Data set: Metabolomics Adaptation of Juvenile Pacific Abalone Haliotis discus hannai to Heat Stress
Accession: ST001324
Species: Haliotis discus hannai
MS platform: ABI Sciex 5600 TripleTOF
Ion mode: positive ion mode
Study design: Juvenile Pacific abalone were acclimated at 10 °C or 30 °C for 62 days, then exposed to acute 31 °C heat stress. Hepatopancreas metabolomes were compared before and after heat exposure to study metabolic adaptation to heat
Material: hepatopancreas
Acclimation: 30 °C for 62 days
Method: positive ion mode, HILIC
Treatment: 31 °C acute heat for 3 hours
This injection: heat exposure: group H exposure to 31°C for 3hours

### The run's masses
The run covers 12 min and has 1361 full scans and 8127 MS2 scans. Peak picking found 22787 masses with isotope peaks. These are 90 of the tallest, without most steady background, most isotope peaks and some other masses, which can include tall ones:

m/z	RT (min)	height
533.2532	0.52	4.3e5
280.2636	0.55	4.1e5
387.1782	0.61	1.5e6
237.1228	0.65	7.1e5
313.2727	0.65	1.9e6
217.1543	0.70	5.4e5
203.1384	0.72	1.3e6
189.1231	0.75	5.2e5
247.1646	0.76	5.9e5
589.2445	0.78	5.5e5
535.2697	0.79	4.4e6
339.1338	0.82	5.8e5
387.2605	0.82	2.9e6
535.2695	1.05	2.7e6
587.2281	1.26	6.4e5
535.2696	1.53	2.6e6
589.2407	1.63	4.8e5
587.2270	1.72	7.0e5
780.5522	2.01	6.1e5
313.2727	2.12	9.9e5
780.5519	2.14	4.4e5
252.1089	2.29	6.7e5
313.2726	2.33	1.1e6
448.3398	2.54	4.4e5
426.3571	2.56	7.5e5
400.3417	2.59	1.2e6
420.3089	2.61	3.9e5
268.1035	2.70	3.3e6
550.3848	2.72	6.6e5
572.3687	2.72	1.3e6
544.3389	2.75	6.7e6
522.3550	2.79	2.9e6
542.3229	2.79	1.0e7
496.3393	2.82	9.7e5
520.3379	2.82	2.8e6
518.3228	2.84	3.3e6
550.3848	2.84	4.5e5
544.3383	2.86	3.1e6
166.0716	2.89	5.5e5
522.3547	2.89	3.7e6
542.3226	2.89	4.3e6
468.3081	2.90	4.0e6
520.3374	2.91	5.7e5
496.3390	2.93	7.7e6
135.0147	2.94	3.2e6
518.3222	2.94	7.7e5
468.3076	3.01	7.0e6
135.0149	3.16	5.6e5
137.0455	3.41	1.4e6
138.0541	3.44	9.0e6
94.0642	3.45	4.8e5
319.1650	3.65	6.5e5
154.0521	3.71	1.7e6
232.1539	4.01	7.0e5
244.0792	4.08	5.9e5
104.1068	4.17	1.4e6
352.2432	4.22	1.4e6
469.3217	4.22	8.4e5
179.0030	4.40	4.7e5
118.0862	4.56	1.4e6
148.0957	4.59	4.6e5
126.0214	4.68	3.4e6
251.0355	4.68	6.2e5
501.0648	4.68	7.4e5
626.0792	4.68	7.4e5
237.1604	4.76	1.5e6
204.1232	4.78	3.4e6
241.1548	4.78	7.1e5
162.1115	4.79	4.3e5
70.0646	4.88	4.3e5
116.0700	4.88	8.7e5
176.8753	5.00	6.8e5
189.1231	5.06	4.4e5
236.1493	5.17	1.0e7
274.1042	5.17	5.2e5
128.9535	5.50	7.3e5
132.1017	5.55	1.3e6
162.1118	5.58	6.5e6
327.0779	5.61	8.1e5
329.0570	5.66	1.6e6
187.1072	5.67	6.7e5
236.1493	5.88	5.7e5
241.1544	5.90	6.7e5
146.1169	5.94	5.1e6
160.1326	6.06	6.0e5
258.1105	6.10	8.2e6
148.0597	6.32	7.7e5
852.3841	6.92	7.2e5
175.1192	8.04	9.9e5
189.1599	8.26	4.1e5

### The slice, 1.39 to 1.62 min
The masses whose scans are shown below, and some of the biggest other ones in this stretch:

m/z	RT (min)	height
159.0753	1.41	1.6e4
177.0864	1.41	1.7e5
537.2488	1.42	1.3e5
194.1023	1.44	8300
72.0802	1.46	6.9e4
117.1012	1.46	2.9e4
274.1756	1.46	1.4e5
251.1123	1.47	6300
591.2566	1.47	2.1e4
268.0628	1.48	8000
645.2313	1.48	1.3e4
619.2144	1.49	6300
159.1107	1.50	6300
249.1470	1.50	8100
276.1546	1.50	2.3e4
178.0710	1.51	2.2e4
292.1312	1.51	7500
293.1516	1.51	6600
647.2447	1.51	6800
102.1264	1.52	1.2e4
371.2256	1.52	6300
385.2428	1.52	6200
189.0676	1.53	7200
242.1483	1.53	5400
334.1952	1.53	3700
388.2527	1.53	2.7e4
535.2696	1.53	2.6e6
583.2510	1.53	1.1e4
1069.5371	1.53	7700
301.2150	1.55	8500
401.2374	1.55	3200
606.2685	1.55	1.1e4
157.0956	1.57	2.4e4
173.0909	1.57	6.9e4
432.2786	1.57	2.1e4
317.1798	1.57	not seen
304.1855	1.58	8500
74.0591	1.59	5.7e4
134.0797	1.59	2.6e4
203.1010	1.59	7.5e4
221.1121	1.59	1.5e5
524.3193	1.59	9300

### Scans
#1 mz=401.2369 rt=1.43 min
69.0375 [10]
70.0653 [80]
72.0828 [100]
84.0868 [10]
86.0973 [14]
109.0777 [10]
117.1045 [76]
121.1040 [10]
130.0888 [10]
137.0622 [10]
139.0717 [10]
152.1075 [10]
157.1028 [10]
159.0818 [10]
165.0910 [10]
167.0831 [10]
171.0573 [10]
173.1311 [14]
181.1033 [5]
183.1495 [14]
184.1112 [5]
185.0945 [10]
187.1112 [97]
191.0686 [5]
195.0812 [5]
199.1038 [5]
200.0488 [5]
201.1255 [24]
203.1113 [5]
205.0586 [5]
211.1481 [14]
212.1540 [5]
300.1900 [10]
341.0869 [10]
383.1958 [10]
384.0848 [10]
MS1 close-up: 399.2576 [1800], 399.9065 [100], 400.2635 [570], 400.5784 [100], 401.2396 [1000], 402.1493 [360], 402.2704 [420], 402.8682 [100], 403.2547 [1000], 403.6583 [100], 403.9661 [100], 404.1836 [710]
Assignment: Ion formula probably C18H33N4O6+. The call may need more than this one scan. (p = 0.67).
Assigned peaks: 70.0653 = C4H8N+; 72.0828 = C4H10N+; 86.0973 = C5H12N+; 109.0777 = C6H9N2+; 117.1045 = C5H13N2O+; 130.0888 = C6H12NO2+; 137.0622 = C8H9O2+; 139.0717 = C3H11N2O4+; 152.1075 = C9H14NO+; 157.1028 = C12H13+; 159.0818 = C11H11O+; 167.0831 = C8H11N2O2+; 171.0573 = C10H7N2O+; 173.1311 = C8H17N2O2+; 181.1033 = C14H13+; 183.1495 = C10H19N2O+; 185.0945 = C8H13N2O3+; 191.0686 = C6H11N2O5+; 195.0812 = C14H11O+; 199.1038 = C4H15N4O5+; 201.1255 = C9H17N2O3+; 205.0586 = C5H9N4O5+; 211.1481 = C16H19+

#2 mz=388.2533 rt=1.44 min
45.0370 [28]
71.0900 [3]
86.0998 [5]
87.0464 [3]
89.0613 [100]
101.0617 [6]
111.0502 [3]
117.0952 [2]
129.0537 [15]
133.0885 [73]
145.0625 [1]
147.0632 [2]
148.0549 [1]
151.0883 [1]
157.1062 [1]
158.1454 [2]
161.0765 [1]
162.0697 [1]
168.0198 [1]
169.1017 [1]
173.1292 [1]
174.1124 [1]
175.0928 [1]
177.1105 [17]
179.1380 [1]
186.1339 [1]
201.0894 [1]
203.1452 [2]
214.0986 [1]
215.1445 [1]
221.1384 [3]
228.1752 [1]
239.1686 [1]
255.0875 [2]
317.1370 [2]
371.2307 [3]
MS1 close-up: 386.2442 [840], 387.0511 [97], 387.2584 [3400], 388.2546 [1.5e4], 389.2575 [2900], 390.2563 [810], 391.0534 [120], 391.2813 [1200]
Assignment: Likely Octaethylene glycol, OCCOCCOCCOCCOCCOCCOCCOCCO (C16H34O9, [M+NH4]+). (p = 0.85). Likely class: Organooxygen compounds. A better scan would help confirm this.
Chance of each structure for C16H34O9 [M+NH4]+: 85% Octaethylene glycol, OCCOCCOCCOCCOCCOCCOCCOCCO; 15% other
Assigned peaks: 89.0613 = C4H9O2+; 101.0617 = C5H9O2+; 133.0885 = C6H13O3+

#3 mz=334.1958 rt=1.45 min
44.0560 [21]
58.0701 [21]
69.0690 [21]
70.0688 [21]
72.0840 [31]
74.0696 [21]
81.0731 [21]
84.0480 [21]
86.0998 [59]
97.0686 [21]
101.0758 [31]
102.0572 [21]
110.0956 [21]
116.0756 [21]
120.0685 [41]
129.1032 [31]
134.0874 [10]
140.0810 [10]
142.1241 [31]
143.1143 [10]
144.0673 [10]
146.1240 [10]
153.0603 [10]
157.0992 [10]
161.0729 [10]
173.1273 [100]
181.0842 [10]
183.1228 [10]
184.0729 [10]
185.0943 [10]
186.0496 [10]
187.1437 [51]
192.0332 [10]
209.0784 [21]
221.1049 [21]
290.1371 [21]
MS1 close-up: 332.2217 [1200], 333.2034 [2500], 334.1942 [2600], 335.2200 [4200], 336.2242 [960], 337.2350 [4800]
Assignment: By mass alone: 102.0572 C4H8NO2+, 69.0690 C5H9+.

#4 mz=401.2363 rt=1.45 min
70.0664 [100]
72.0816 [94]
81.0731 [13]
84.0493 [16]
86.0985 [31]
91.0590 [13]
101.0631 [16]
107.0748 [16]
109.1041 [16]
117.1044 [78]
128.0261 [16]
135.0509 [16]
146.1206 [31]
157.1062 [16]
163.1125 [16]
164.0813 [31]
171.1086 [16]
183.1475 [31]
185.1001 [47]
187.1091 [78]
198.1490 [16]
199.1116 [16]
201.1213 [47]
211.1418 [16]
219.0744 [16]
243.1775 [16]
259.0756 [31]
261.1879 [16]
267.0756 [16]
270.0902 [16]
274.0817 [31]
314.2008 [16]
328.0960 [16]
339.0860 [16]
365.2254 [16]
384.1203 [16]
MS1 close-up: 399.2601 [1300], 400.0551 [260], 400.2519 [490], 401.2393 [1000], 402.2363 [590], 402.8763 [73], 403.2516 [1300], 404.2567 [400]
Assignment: By mass alone: 117.1044 C5H13N2O+, 86.0985 C5H12N+, 72.0816 C4H10N+, 70.0664 C4H8N+. Often a marker: 86.0985 (leucine or isoleucine immonium), 70.0664 (proline immonium); isomers are possible.

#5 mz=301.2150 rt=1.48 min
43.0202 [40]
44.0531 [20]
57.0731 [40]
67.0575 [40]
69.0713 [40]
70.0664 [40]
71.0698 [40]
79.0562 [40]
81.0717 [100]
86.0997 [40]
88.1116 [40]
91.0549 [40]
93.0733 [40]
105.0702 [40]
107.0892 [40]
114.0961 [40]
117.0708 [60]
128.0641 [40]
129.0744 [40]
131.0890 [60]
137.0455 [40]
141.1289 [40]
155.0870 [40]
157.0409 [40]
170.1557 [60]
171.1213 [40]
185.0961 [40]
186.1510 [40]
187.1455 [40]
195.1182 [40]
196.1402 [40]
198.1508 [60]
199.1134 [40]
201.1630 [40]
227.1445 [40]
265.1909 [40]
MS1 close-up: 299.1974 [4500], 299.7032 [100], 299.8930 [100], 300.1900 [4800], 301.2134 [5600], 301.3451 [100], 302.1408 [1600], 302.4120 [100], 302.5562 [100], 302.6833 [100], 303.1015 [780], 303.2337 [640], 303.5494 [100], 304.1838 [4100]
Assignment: By mass alone: 155.0870 C12H11+, 88.1116 C5H14N+, 81.0717 C6H9+, 79.0562 C6H7+, 70.0664 C4H8N+, 69.0713 C5H9+. Often a marker: 70.0664 (proline immonium); isomers are possible.

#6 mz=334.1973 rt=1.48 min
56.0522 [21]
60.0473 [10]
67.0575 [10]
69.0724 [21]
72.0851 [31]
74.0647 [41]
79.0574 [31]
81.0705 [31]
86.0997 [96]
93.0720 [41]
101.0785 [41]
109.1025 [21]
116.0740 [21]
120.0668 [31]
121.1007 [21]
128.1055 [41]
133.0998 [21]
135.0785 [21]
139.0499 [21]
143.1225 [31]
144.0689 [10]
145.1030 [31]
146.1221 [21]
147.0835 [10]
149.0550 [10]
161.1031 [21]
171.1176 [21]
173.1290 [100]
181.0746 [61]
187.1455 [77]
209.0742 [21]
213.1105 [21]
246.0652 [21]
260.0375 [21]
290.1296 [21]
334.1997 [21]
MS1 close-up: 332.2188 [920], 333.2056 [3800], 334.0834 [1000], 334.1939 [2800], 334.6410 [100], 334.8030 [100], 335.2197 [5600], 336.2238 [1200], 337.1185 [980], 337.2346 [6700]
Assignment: By mass alone: 145.1030 C11H13+, 109.1025 C8H13+, 93.0720 C7H9+.

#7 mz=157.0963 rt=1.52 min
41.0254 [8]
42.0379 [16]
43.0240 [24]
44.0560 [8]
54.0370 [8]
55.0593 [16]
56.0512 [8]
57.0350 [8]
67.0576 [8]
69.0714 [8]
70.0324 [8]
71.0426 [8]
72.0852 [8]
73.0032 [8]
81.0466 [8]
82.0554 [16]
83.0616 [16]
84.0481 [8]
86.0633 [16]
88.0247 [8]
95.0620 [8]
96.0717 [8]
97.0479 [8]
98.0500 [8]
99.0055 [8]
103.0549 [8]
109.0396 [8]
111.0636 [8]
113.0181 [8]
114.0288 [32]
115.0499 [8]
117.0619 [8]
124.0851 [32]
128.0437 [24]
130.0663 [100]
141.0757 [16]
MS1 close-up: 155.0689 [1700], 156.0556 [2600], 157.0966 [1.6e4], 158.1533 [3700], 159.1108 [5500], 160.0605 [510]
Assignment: By mass alone: 115.0499 C4H7N2O2+, 83.0616 C4H7N2+, 81.0466 C4H5N2+.

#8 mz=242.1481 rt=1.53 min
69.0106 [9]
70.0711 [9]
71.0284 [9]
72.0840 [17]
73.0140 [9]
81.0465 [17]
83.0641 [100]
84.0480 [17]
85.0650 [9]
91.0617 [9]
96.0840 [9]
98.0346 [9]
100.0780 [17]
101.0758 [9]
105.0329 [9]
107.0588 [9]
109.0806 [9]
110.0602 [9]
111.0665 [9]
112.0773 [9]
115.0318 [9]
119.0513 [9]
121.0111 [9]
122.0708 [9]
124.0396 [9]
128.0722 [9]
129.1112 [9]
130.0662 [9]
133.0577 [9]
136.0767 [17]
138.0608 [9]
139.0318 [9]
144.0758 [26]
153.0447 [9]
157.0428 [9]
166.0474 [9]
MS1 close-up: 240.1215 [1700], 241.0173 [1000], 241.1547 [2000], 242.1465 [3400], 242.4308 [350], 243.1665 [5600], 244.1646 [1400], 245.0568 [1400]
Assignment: By mass alone: 100.0780 C5H10NO+.

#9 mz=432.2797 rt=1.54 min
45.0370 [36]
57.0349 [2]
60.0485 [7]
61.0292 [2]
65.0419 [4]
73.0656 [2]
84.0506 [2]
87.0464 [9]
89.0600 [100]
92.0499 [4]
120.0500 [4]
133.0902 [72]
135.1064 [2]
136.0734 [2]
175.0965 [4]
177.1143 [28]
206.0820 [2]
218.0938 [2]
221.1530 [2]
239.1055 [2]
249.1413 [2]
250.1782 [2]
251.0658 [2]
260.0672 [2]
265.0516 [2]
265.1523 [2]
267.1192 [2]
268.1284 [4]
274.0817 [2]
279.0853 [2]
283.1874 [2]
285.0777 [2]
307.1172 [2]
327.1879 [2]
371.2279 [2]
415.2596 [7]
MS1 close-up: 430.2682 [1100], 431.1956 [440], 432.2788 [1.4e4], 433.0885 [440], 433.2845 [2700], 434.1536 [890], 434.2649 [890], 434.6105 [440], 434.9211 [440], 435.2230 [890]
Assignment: Composition C18H42NO10+; not identified further. (p = 1.00). Likely class: Organooxygen compounds.
Assigned peaks: 89.0600 = C4H9O2+; 175.0965 = C8H15O4+; 177.1143 = C8H17O4+; 415.2596 = C18H39O10+

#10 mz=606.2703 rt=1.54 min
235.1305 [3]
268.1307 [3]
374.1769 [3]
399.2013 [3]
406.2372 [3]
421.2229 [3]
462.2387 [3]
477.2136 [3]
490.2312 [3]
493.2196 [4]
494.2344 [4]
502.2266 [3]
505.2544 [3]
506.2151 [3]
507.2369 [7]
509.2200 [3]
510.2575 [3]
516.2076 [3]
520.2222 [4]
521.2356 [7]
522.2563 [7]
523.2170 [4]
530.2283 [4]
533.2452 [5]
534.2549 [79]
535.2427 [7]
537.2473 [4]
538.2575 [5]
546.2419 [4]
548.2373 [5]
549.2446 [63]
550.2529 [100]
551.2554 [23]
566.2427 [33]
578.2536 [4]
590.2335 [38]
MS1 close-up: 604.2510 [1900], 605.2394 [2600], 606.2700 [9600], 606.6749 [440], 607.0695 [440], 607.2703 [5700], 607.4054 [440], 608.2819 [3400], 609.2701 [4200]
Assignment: No annotation.

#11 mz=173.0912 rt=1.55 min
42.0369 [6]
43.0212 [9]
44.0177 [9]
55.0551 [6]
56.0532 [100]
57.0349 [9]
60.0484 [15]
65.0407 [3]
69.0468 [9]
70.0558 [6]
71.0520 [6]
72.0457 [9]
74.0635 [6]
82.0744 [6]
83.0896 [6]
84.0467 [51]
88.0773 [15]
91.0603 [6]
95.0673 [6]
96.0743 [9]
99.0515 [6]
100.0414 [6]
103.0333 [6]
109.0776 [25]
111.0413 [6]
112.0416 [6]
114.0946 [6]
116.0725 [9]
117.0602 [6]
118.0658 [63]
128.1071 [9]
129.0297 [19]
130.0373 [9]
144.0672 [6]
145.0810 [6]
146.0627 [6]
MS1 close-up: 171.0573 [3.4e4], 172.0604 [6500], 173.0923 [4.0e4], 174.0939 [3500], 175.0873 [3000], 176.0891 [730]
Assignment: Ion formula probably C7H13N2O3+. Much of the strong signal is not assigned to this ion.

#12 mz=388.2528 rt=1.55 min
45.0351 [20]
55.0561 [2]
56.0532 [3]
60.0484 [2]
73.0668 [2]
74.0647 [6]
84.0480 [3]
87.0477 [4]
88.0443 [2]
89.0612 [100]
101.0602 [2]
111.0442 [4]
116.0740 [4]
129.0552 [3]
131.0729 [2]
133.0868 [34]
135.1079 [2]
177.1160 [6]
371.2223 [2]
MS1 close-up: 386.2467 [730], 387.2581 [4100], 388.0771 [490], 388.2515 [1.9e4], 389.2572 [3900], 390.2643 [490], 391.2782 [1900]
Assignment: Likely Octaethylene glycol, OCCOCCOCCOCCOCCOCCOCCOCCO (C16H34O9, [M+NH4]+). (p = 0.88). Likely class: Organooxygen compounds.
Chance of each structure for C16H34O9 [M+NH4]+: 88% Octaethylene glycol, OCCOCCOCCOCCOCCOCCOCCOCCO; 12% other
Assigned peaks: 45.0351 = C2H5O+; 89.0612 = C4H9O2+; 133.0868 = C6H13O3+

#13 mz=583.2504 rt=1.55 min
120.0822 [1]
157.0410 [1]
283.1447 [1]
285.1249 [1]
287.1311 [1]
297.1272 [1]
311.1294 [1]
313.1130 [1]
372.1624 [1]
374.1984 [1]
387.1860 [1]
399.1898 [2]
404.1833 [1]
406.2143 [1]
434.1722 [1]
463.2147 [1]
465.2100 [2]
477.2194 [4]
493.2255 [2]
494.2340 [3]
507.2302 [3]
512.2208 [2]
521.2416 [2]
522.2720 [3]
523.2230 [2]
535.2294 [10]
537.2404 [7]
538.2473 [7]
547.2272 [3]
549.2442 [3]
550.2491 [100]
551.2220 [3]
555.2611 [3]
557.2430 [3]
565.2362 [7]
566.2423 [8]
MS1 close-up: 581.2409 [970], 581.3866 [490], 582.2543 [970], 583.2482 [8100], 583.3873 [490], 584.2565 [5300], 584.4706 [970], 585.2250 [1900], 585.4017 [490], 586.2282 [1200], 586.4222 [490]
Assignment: Ranked ion formulas (unconfirmed): C34H33F2N4O3+, score 0.27.

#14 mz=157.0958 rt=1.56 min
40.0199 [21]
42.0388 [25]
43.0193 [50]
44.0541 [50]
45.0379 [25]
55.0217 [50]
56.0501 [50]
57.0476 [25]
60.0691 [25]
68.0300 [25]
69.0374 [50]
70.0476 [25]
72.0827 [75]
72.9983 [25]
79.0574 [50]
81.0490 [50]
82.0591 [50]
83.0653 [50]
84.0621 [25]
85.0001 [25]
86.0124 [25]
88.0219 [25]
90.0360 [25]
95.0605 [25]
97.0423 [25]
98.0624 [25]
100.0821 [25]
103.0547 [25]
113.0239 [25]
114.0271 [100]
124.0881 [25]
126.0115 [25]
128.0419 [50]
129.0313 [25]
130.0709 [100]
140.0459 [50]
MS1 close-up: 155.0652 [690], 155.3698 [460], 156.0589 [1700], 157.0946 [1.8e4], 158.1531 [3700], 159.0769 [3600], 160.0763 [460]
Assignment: By mass alone: 72.0827 C4H10N+, 56.0501 C3H6N+.

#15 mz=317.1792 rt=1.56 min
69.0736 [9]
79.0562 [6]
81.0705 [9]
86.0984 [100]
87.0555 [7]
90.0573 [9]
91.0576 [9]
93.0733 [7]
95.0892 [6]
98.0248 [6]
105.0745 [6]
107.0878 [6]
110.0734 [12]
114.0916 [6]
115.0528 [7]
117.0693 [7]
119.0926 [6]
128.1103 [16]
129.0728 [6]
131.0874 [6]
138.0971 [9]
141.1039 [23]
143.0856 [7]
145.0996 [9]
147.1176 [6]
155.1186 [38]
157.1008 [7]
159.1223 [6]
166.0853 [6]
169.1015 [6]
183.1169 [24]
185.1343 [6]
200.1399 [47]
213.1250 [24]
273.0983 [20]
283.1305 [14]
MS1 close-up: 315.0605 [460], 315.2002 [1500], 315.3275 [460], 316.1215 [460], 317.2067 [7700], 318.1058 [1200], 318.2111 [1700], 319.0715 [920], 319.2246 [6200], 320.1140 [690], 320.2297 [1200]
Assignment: C13H25N4O5+; most likely C13H24N4O5 as [M+H]+. No structure assigned. A better scan would help confirm this. (p = 0.87).
Chance of each structure for C13H24N4O5 [M+H]+: 17% Asn-Ile-Ala, CCC(C)C(NC(=O)C(N)CC(N)=O)C(=O)NC(C)C(=O)O; 5% Asn-Leu-Ala, CC(C)CC(NC(=O)C(N)CC(N)=O)C(=O)NC(C)C(=O)O; 78% other
Assigned peaks: 79.0562 = C6H7+; 81.0705 = C6H9+; 86.0984 = C5H12N+; 87.0555 = C3H7N2O+; 98.0248 = C4H4NO2+; 107.0878 = C8H11+; 114.0916 = C6H12NO+; 117.0693 = C9H9+; 131.0874 = C10H11+; 141.1039 = C7H13N2O+; 143.0856 = C11H11+; 145.0996 = C6H13N2O2+; 147.1176 = C11H15+; 155.1186 = C8H15N2O+; 200.1399 = C9H18N3O2+; 213.1250 = C10H17N2O3+

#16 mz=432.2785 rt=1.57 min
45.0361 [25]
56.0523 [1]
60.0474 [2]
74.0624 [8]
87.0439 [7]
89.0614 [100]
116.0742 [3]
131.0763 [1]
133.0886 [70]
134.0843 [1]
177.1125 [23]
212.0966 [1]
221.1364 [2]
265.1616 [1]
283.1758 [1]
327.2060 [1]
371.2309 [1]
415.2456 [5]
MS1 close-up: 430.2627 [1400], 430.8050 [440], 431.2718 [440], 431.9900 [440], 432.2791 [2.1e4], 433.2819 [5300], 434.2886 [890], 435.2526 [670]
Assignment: Composition C18H42NO10+; not identified further. (p = 1.00). Likely class: Organooxygen compounds.
Assigned peaks: 87.0439 = C4H7O2+; 89.0614 = C4H9O2+; 177.1125 = C8H17O4+

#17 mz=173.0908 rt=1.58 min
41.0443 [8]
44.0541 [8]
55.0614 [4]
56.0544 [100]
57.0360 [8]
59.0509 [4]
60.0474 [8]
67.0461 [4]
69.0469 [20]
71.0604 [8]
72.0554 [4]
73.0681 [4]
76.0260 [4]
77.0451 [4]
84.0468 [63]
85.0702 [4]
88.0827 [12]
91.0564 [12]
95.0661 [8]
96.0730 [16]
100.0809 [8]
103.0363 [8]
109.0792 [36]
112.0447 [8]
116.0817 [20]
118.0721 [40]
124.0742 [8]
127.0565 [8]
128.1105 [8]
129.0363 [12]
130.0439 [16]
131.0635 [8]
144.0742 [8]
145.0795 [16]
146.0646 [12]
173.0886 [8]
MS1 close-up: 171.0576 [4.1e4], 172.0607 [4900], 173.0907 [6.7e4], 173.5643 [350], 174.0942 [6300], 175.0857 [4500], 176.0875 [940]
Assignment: Composition C7H13N2O3+; not identified further. This ion alone may not settle the call. Much of the strong signal is not assigned to this ion.

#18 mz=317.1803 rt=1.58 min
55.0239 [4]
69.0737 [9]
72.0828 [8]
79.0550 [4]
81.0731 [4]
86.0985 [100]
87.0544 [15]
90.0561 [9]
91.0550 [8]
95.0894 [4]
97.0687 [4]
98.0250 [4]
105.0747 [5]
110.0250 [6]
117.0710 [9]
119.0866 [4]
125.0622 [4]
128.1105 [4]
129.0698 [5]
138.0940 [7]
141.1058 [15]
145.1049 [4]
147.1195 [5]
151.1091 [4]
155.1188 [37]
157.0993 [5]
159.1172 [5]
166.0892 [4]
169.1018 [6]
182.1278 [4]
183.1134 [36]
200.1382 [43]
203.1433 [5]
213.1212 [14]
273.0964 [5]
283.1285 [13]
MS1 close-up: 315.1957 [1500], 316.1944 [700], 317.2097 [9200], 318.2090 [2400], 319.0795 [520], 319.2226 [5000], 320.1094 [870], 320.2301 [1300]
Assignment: C13H25N4O5+; most likely C13H24N4O5 as [M+H]+. No structure assigned. A better scan would help confirm this. (p = 0.93).
Chance of each structure for C13H24N4O5 [M+H]+: 19% Asn-Ile-Ala, CCC(C)C(NC(=O)C(N)CC(N)=O)C(=O)NC(C)C(=O)O; 5% Asn-Leu-Ala, CC(C)CC(NC(=O)C(N)CC(N)=O)C(=O)NC(C)C(=O)O; 76% other
Assigned peaks: 72.0828 = C4H10N+; 79.0550 = C6H7+; 86.0985 = C5H12N+; 90.0561 = C3H8NO2+; 91.0550 = C7H7+; 98.0250 = C4H4NO2+; 110.0250 = C5H4NO2+; 117.0710 = C9H9+; 119.0866 = C9H11+; 125.0622 = C7H9O2+; 129.0698 = C10H9+; 138.0940 = C8H12NO+; 147.1195 = C11H15+; 151.1091 = C5H15N2O3+; 155.1188 = C8H15N2O+; 157.0993 = C7H13N2O2+; 166.0892 = C9H12NO2+; 183.1134 = C9H15N2O2+; 213.1212 = C5H17N4O5+

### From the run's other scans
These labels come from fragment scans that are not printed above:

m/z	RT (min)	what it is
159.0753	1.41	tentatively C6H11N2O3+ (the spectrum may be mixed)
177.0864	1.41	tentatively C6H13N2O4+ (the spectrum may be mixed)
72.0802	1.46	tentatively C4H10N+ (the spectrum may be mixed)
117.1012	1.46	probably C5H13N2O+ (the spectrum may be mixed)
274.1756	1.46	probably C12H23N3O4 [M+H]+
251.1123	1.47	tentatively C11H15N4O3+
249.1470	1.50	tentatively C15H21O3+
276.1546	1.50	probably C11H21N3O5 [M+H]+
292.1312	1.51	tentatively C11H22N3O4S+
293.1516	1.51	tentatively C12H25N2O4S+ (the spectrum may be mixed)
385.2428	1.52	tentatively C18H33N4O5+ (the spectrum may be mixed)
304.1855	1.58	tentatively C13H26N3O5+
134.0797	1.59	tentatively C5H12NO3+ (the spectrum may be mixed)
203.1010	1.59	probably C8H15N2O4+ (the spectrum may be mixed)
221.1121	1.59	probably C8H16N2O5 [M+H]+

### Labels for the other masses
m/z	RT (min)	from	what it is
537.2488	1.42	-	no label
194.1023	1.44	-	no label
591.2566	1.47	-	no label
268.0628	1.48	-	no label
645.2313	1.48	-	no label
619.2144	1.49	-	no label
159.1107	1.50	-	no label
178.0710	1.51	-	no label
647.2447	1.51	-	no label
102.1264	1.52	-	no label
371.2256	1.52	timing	probably [M+H]+ of the molecule that gives 388.2527 (likely Octaethylene glycol), usually a lab contaminant
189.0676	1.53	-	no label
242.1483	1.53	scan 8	no label
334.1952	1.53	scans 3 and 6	no label
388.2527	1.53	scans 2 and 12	likely Octaethylene glycol, C16H34O9 [M+NH4]+, usually a lab contaminant
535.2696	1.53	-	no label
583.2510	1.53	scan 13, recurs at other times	no label (perhaps background, or a peak's tail)
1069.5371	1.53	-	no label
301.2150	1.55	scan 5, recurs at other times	no label (perhaps background, or a peak's tail)
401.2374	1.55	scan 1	tentatively C18H33N4O6+
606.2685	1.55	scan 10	no label
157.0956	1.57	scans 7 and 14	no label
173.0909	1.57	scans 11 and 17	tentatively C7H13N2O3+ (the spectrum may be mixed)
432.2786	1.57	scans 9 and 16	C18H42NO10+
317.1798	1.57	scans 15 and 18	probably C13H24N4O5 [M+H]+ (not in the survey scan, so doubtful)
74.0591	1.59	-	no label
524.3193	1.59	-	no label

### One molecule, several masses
- At 1.53 min, 2 masses probably come from one molecule, likely Octaethylene glycol (C16H34O9), usually a lab contaminant: 388.2527 [M+NH4]+ and 371.2256 [M+H]+.